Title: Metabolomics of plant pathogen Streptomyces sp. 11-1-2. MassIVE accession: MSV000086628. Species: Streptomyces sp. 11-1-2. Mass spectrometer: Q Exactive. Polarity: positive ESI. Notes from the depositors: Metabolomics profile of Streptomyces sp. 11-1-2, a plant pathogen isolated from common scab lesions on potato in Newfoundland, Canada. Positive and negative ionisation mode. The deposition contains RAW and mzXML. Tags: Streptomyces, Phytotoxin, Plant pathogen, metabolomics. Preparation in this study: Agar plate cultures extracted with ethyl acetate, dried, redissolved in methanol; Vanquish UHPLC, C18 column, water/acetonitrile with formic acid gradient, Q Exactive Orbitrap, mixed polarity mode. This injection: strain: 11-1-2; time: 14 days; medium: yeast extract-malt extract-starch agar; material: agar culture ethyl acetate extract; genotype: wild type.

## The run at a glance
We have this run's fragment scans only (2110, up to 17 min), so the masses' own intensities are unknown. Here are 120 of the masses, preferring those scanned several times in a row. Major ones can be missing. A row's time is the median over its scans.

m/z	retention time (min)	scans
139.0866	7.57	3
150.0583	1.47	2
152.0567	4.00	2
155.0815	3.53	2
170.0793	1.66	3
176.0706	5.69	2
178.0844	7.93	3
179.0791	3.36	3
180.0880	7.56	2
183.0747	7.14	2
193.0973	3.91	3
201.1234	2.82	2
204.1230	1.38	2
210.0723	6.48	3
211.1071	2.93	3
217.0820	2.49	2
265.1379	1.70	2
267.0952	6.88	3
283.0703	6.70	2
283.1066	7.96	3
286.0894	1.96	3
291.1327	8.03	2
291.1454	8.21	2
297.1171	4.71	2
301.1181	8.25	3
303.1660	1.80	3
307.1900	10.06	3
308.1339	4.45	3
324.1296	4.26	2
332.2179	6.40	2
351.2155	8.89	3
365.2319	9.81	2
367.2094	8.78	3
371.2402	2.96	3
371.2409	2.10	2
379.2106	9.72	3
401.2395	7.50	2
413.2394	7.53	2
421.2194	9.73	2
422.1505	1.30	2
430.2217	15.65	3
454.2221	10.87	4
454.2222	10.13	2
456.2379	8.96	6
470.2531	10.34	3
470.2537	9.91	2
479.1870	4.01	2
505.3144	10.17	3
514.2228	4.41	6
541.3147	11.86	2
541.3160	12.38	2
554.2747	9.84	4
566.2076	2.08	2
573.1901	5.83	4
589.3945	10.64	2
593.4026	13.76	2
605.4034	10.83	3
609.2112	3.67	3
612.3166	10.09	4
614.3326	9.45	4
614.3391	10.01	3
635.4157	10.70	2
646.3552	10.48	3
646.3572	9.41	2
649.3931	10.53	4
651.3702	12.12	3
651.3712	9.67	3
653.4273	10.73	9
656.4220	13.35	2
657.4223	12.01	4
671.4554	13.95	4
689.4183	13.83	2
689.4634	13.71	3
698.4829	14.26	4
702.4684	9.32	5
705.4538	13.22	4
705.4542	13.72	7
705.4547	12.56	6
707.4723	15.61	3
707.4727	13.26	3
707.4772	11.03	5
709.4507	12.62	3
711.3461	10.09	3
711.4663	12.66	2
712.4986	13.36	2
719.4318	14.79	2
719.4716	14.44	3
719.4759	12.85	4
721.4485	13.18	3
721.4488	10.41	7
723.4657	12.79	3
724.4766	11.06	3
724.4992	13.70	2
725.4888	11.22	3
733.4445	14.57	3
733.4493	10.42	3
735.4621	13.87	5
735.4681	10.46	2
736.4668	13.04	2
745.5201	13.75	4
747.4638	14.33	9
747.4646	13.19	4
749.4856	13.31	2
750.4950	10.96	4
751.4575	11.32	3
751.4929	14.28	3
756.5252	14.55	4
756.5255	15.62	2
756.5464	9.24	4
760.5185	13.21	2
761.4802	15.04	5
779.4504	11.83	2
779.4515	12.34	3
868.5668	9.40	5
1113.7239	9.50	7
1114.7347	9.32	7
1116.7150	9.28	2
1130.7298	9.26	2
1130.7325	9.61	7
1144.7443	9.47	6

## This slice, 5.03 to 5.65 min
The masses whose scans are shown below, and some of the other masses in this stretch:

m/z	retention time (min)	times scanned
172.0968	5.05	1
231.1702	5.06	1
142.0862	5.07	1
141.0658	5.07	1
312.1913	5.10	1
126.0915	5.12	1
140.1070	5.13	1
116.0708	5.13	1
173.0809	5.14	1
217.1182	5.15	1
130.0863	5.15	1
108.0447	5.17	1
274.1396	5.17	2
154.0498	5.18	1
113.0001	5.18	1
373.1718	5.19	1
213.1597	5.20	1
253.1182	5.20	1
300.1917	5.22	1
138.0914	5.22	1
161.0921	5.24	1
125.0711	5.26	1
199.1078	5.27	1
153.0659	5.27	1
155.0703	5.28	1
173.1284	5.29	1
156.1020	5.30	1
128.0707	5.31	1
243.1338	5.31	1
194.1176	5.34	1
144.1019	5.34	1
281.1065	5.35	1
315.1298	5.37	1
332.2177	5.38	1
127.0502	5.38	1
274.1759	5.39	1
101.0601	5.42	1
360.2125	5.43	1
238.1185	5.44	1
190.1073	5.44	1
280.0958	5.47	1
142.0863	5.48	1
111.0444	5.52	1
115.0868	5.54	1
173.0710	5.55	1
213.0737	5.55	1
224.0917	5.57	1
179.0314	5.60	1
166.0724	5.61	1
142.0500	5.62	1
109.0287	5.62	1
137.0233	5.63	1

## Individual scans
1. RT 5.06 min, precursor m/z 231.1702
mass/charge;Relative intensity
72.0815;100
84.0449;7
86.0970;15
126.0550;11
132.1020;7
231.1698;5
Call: Likely formula C11H22N2O3 ([M+H]+, ion C11H23N2O3+). (p = 0.99).
Peak formulas, by exact mass: m/z 72.0815 C4H10N+; m/z 84.0449 C4H6NO+; m/z 86.0970 C5H12N+; m/z 126.0550 C6H8NO2+; m/z 132.1020 C6H14NO2+ (loss of C5H9NO); m/z 231.1698 precursor

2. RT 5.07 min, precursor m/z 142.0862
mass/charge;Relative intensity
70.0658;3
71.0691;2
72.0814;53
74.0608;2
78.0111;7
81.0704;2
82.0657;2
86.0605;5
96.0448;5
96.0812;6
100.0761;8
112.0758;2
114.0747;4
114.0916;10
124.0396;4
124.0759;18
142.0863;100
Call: Ion formula C7H12NO2+; adduct and structure open. (p = 0.99).
Peak formulas, by exact mass: m/z 70.0658 C4H8N+ (loss of C3H4O2); m/z 72.0814 C4H10N+ (loss of C3H2O2); m/z 74.0608 C3H8NO+ (loss of C4H4O); m/z 81.0704 C6H9+ (loss of CH3NO2); m/z 82.0657 C5H8N+ (loss of C2H4O2); m/z 86.0605 C4H8NO+ (loss of C3H4O); m/z 96.0448 C5H6NO+ (loss of C2H6O); m/z 96.0812 C6H10N+ (loss of CH2O2); m/z 100.0761 C5H10NO+ (loss of C2H2O); m/z 112.0758 C6H10NO+ (loss of CH2O); m/z 114.0916 C6H12NO+ (loss of CO); m/z 124.0759 C7H10NO+ (loss of H2O); m/z 142.0863 precursor

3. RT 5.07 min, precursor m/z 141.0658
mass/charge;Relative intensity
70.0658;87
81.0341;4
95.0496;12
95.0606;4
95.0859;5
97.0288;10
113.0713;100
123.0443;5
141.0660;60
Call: Ion formula C6H9N2O2+; adduct and structure open. (p = 1.00).
Peak formulas, by exact mass: m/z 70.0658 C4H8N+ (loss of C2HNO2); m/z 81.0341 C5H5O+ (loss of CH4N2O); m/z 95.0606 C5H7N2+ (loss of CH2O2); m/z 97.0288 C5H5O2+ (loss of CH4N2); m/z 113.0713 C5H9N2O+ (loss of CO); m/z 141.0660 precursor

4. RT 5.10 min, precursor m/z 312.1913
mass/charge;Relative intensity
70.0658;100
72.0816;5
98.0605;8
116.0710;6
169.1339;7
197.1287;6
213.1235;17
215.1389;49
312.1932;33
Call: Likely formula C15H25N3O4 ([M+H]+, ion C15H26N3O4+). (p = 1.00). Likely class: Polypeptides.
Peak formulas, by exact mass: m/z 70.0658 C4H8N+; m/z 72.0816 C4H10N+; m/z 98.0605 C5H8NO+; m/z 116.0710 C5H10NO2+; m/z 169.1339 C9H17N2O+; m/z 197.1287 C10H17N2O2+; m/z 213.1235 C10H17N2O3+ (loss of C5H9NO); m/z 215.1389 C10H19N2O3+ (loss of C5H7NO); m/z 312.1932 precursor
Possible structures for C15H25N3O4 [M+H]+ (probability): Pro-Pro-Val, CC(C)C(NC(=O)C1CCCN1C(=O)C1CCCN1)C(=O)O 39%; Val-pro-pro, CC(C)C(N)C(=O)N1CCCC1C(=O)N1CCCC1C(=O)O 11%; Pro-Val-Pro, CC(C)C(NC(=O)C1CCCN1)C(=O)N1CCCC1C(=O)O 7%; other 43%

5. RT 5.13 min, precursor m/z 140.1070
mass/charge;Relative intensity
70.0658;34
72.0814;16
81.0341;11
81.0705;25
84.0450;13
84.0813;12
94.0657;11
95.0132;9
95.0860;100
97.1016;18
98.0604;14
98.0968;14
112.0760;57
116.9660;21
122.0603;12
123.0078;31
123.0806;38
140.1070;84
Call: Ion formula C8H14NO+; adduct and structure open. (p = 1.00).
Peak formulas, by exact mass: m/z 70.0658 C4H8N+ (loss of C4H6O); m/z 72.0814 C4H10N+ (loss of C4H4O); m/z 81.0341 C5H5O+ (loss of C3H9N); m/z 81.0705 C6H9+ (loss of C2H5NO); m/z 84.0450 C4H6NO+ (loss of C4H8); m/z 84.0813 C5H10N+ (loss of C3H4O); m/z 94.0657 C6H8N+ (loss of C2H6O); m/z 95.0860 C7H11+ (loss of CH3NO); m/z 97.1016 C7H13+ (loss of HNCO); m/z 98.0604 C5H8NO+ (loss of C3H6); m/z 98.0968 C6H12N+ (loss of C2H2O); m/z 112.0760 C6H10NO+ (loss of C2H4); m/z 123.0806 C8H11O+ (loss of NH3); m/z 140.1070 precursor

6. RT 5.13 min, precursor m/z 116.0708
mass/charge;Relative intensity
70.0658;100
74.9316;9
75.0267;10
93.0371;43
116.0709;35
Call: Likely formula C5H9NO2 ([M+H]+, ion C5H10NO2+). (p = 0.95).
Peak formulas, by exact mass: m/z 70.0658 C4H8N+ (loss of CH2O2); m/z 116.0709 precursor
Possible structures for C5H9NO2 [M+H]+ (probability): Proline, O=C(O)C1CCCN1 36%; 2-(prop-1-enylamino)acetic acid, CC=CNCC(=O)O 11%; 2-iminopentanoic acid, CCCC(=N)C(=O)O 3%; other 50%

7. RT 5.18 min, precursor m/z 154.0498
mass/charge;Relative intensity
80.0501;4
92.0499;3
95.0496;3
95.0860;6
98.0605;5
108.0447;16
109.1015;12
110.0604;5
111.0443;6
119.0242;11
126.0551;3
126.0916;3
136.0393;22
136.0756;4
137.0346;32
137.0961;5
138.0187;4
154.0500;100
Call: Likely formula C7H7NO3 ([M+H]+, ion C7H8NO3+).

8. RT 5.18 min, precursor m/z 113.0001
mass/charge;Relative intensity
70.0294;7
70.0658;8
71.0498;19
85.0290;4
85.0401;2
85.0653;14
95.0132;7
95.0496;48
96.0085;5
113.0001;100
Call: Not annotated.

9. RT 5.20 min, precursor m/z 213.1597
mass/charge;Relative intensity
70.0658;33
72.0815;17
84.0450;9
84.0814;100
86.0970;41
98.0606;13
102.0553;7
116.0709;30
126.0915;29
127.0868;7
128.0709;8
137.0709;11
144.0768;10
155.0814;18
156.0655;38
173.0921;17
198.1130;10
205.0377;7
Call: Likely formula C11H20N2O2 ([M+H]+, ion C11H21N2O2+). (p = 0.77).
Peak formulas, by exact mass: m/z 70.0658 C4H8N+; m/z 72.0815 C4H10N+; m/z 84.0450 C4H6NO+; m/z 84.0814 C5H10N+; m/z 86.0970 C5H12N+; m/z 98.0606 C5H8NO+; m/z 102.0553 C4H8NO2+; m/z 116.0709 C5H10NO2+ (loss of C6H11N); m/z 126.0915 C7H12NO+ (loss of C4H9NO); m/z 127.0868 C6H11N2O+ (loss of C5H10O); m/z 128.0709 C6H10NO2+ (loss of C5H11N); m/z 155.0814 C7H11N2O2+ (loss of C4H10)
Possible structures for C11H20N2O2 [M+H]+ (probability): 1,4'-Bipiperidine-1'-carboxylic acid, O=C(O)N1CCC(N2CCCCC2)CC1 32%; other 68%

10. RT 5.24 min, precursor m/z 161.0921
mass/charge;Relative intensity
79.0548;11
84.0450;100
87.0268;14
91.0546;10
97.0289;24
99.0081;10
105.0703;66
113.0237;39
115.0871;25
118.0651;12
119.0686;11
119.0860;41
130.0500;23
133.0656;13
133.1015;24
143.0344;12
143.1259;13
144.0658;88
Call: Likely formula C6H12N2O3 ([M+H]+, ion C6H13N2O3+).

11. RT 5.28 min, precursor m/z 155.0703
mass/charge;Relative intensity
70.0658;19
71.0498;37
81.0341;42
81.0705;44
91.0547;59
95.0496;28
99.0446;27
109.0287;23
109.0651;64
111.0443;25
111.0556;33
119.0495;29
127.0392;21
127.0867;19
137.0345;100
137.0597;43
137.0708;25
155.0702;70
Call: Neutral losses: H2O to 137.0597, CH2O2 to 109.0651, CH2O2 + H2O to 91.0547, C2H2O3 to 81.0705. Low-mass fragments fit 127.0392 C6H7O3+, 111.0556 C5H7N2O+, 111.0443 C6H7O2+, 109.0651 C7H9O+, 109.0287 C6H5O2+, 99.0446 C5H7O2+, 95.0496 C6H7O+, 91.0547 C7H7+, 81.0705 C6H9+, 81.0341 C5H5O+. Possible markers: 91.0547 (benzyl or tropylium).

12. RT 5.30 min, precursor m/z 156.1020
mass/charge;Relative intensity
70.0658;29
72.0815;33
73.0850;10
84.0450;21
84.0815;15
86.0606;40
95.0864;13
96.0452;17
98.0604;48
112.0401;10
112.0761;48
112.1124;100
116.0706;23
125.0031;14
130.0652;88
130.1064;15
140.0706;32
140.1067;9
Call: Likely formula C8H13NO2 ([M+H]+, ion C8H14NO2+). (p = 0.77).
Peak formulas, by exact mass: m/z 70.0658 C4H8N+ (loss of C4H6O2); m/z 72.0815 C4H10N+ (loss of C4H4O2); m/z 84.0450 C4H6NO+ (loss of C4H8O); m/z 84.0815 C5H10N+ (loss of C3H4O2); m/z 86.0606 C4H8NO+ (loss of C4H6O); m/z 95.0864 C7H11+ (loss of CH3NO2); m/z 96.0452 C5H6NO+ (loss of C3H8O); m/z 98.0604 C5H8NO+ (loss of C3H6O); m/z 112.0401 C5H6NO2+ (loss of C3H8); m/z 112.0761 C6H10NO+ (loss of C2H4O); m/z 112.1124 C7H14N+ (loss of CO2); m/z 116.0706 C5H10NO2+ (loss of C3H4); m/z 140.0706 C7H10NO2+ (loss of CH4)

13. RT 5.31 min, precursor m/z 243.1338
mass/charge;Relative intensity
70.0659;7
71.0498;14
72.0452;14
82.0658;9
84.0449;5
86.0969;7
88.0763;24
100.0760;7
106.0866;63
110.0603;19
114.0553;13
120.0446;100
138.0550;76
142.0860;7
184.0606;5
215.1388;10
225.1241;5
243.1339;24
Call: Likely formula C11H18N2O4 ([M+H]+, ion C11H19N2O4+). (p = 0.74).
Peak formulas, by exact mass: m/z 70.0659 C4H8N+; m/z 71.0498 C4H7O+; m/z 72.0452 C3H6NO+; m/z 82.0658 C5H8N+; m/z 84.0449 C4H6NO+; m/z 86.0969 C5H12N+; m/z 88.0763 C4H10NO+; m/z 100.0760 C5H10NO+; m/z 106.0866 C4H12NO2+; m/z 110.0603 C6H8NO+; m/z 114.0553 C5H8NO2+; m/z 120.0446 C7H6NO+; m/z 138.0550 C7H8NO2+; m/z 142.0860 C7H12NO2+; m/z 184.0606 C8H10NO4+ (loss of C3H9N); m/z 215.1388 C10H19N2O3+ (loss of CO); m/z 225.1241 C11H17N2O3+ (loss of H2O); m/z 243.1339 precursor

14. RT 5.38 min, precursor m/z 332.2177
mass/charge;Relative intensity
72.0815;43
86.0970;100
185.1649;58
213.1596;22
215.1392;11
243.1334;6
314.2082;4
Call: [M+H]+ of C15H29N3O5; a weak lead is Leu-Val-Thr, CC(C)CC(N)C(=O)NC(C(=O)NC(C(=O)O)C(C)O)C(C)C or something close to it. (p = 0.50).
Peak formulas, by exact mass: m/z 72.0815 C4H10N+; m/z 86.0970 C5H12N+; m/z 185.1649 C10H21N2O+; m/z 213.1596 C11H21N2O2+; m/z 215.1392 C10H19N2O3+; m/z 243.1334 C11H19N2O4+ (loss of C4H11NO); m/z 314.2082 C15H28N3O4+ (loss of H2O)
Possible structures for C15H29N3O5 [M+H]+ (probability): Leu-Val-Thr, CC(C)CC(N)C(=O)NC(C(=O)NC(C(=O)O)C(C)O)C(C)C 9%; Val-Leu-Thr, CC(C)CC(NC(=O)C(N)C(C)C)C(=O)NC(C(=O)O)C(C)O 5%; Ile-Val-Thr, CCC(C)C(N)C(=O)NC(C(=O)NC(C(=O)O)C(C)O)C(C)C 4%; other 82%

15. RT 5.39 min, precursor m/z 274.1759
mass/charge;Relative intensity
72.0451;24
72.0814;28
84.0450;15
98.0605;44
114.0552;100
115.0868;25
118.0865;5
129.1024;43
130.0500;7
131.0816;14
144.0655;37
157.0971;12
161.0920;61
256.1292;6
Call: Likely formula C12H23N3O4 ([M+H]+, ion C12H24N3O4+). This scan alone may not settle the call. (p = 0.74).
Peak formulas, by exact mass: m/z 72.0451 C3H6NO+; m/z 72.0814 C4H10N+; m/z 84.0450 C4H6NO+; m/z 98.0605 C5H8NO+; m/z 114.0552 C5H8NO2+; m/z 115.0868 C5H11N2O+; m/z 118.0865 C5H12NO2+; m/z 129.1024 C6H13N2O+; m/z 130.0500 C5H8NO3+; m/z 131.0816 C5H11N2O2+; m/z 144.0655 C6H10NO3+; m/z 157.0971 C7H13N2O2+; m/z 161.0920 C6H13N2O3+
Possible structures for C12H23N3O4 [M+H]+ (probability): Gly-Val-Val, CC(C)C(NC(=O)C(NC(=O)CN)C(C)C)C(=O)O 33%; Val-Gly-Val, CC(C)C(N)C(=O)NCC(=O)NC(C(=O)O)C(C)C 3%; other 64%

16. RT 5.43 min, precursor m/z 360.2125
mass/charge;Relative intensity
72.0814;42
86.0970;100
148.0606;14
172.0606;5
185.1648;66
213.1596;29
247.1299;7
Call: [M+H]+ of C16H29N3O6; a weak lead is Ile-Val-Glu, CCC(C)C(N)C(=O)NC(C(=O)NC(CCC(=O)O)C(=O)O)C(C)C or something close to it. (p = 0.52). Likely class: Polypeptides.
Peak formulas, by exact mass: m/z 72.0814 C4H10N+; m/z 86.0970 C5H12N+; m/z 148.0606 C5H10NO4+; m/z 172.0606 C7H10NO4+; m/z 185.1648 C10H21N2O+; m/z 213.1596 C11H21N2O2+; m/z 247.1299 C10H19N2O5+
Possible structures for C16H29N3O6 [M+H]+ (probability): Ile-Val-Glu, CCC(C)C(N)C(=O)NC(C(=O)NC(CCC(=O)O)C(=O)O)C(C)C 29%; Leu-Val-Glu, CC(C)CC(N)C(=O)NC(C(=O)NC(CCC(=O)O)C(=O)O)C(C)C 6%; Val-Ile-Glu, CCC(C)C(NC(=O)C(N)C(C)C)C(=O)NC(CCC(=O)O)C(=O)O 4%; other 61%

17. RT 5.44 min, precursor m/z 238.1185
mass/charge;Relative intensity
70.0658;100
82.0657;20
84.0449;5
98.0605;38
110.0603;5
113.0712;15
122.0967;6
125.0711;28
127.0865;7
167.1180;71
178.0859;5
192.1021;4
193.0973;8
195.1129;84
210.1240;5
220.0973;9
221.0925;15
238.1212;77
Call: Neutral losses: NH3 to 221.0925, HNCO to 195.1129. Low-mass fragments fit 167.1180 C9H15N2O+, 127.0865 C6H11N2O+, 125.0711 C6H9N2O+, 122.0967 C8H12N+, 113.0712 C5H9N2O+, 110.0603 C6H8NO+, 98.0605 C5H8NO+, 82.0657 C5H8N+.

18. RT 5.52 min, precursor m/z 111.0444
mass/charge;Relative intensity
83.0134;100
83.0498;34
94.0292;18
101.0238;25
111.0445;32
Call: Ion formula probably C6H7O2+. (p = 0.68).
Peak formulas, by exact mass: m/z 83.0134 C4H3O2+ (loss of C2H4); m/z 83.0498 C5H7O+ (loss of CO); m/z 111.0445 precursor

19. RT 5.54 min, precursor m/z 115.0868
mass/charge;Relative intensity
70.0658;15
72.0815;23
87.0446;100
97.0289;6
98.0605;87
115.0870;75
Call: Likely formula C5H10N2O ([M+H]+, ion C5H11N2O+). (p = 0.89).
Peak formulas, by exact mass: m/z 70.0658 C4H8N+ (loss of CH3NO); m/z 72.0815 C4H10N+ (loss of HNCO); m/z 98.0605 C5H8NO+ (loss of NH3); m/z 115.0870 precursor
Possible structures for C5H10N2O [M+H]+ (probability): 1,3-diazepan-2-one, O=C1NCCCCN1 16%; pyrrolidine-1-carboxamide, NC(=O)N1CCCC1 8%; other 76%

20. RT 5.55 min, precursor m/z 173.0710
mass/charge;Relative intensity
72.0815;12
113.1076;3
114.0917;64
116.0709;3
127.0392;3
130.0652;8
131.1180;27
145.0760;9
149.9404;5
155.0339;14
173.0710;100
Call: Ion formula probably C10H9N2O+. The call may need more than this one scan. Much of the strong signal is not assigned to this ion.

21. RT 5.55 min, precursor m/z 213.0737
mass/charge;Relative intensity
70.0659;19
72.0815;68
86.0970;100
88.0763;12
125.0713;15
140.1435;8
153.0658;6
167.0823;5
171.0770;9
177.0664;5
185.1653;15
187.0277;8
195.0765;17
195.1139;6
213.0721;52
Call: Low-mass fragments fit 171.0770 C7H11N2O3+, 153.0658 C7H9N2O2+.

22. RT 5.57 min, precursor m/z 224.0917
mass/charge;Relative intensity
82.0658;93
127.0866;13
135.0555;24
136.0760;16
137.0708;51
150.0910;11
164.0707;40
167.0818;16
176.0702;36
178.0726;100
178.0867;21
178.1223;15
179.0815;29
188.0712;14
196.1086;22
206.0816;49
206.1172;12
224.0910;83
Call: Ion formula C11H14NO4+; adduct and structure open. (p = 0.92).
Peak formulas, by exact mass: m/z 82.0658 C5H8N+; m/z 136.0760 C8H10NO+ (loss of C3H4O3); m/z 150.0910 C9H12NO+ (loss of C2H2O3); m/z 164.0707 C9H10NO2+ (loss of C2H4O2); m/z 176.0702 C10H10NO2+ (loss of CH4O2); m/z 178.0867 C10H12NO2+ (loss of CH2O2); m/z 188.0712 C11H10NO2+ (loss of 2 H2O); m/z 206.0816 C11H12NO3+ (loss of H2O); m/z 224.0910 precursor

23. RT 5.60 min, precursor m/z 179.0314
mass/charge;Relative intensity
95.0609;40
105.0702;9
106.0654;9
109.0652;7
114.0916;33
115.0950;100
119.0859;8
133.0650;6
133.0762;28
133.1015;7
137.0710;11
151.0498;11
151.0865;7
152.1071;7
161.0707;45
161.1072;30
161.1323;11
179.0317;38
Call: No annotation.

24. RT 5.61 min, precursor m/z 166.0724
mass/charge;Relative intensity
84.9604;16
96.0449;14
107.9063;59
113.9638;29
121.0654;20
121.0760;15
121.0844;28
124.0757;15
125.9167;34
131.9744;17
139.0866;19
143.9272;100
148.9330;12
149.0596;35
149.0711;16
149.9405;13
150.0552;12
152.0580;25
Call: Ion formula probably C6H8N5O+. The call may need more than this one scan. Much of the strong signal is not assigned to this ion.

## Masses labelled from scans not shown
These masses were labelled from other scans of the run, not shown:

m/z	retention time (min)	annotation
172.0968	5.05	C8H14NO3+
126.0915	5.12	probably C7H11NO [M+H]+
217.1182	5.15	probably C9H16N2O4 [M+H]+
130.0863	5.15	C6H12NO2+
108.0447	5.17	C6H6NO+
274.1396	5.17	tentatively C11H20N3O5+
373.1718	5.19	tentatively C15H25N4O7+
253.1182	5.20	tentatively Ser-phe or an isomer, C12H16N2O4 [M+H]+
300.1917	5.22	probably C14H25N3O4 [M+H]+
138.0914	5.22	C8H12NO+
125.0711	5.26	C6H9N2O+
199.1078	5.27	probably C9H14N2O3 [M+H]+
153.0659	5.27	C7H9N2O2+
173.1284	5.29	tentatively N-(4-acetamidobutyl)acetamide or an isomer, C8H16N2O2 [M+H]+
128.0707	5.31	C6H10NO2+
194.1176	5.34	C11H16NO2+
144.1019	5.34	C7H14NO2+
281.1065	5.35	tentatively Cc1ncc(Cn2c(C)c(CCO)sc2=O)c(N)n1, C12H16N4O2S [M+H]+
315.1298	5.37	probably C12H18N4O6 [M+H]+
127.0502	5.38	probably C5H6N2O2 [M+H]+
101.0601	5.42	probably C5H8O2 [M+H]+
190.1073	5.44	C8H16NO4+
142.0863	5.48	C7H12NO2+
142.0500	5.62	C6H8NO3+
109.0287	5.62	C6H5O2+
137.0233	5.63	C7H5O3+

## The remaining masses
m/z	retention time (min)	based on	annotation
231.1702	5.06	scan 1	probably C11H22N2O3 [M+H]+
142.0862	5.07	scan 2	C7H12NO2+
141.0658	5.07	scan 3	C6H9N2O2+
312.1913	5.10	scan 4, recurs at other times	probably C15H25N3O4 [M+H]+ (perhaps background, or a peak's tail)
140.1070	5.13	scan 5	C8H14NO+
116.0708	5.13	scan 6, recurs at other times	probably C5H9NO2 [M+H]+ (perhaps background, or a peak's tail)
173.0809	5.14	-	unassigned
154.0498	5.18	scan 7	probably C7H7NO3 [M+H]+
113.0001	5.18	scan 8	unassigned
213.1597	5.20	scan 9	probably C11H20N2O2 [M+H]+
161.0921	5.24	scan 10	probably C6H12N2O3 [M+H]+
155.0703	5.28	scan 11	unassigned
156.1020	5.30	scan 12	probably C8H13NO2 [M+H]+
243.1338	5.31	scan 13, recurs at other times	probably C11H18N2O4 [M+H]+ (perhaps background, or a peak's tail)
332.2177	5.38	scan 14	tentatively Leu-Val-Thr or an isomer, C15H29N3O5 [M+H]+
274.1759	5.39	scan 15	probably C12H23N3O4 [M+H]+
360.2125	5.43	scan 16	tentatively Ile-Val-Glu or an isomer, C16H29N3O6 [M+H]+
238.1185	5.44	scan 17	unassigned
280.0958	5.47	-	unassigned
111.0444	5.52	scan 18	tentatively C6H7O2+
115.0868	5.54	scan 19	probably C5H10N2O [M+H]+
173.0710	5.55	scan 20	tentatively C10H9N2O+ (the spectrum may be mixed)
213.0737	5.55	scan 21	unassigned
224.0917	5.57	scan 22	C11H14NO4+
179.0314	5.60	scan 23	unassigned
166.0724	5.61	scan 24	tentatively C6H8N5O+ (the spectrum may be mixed)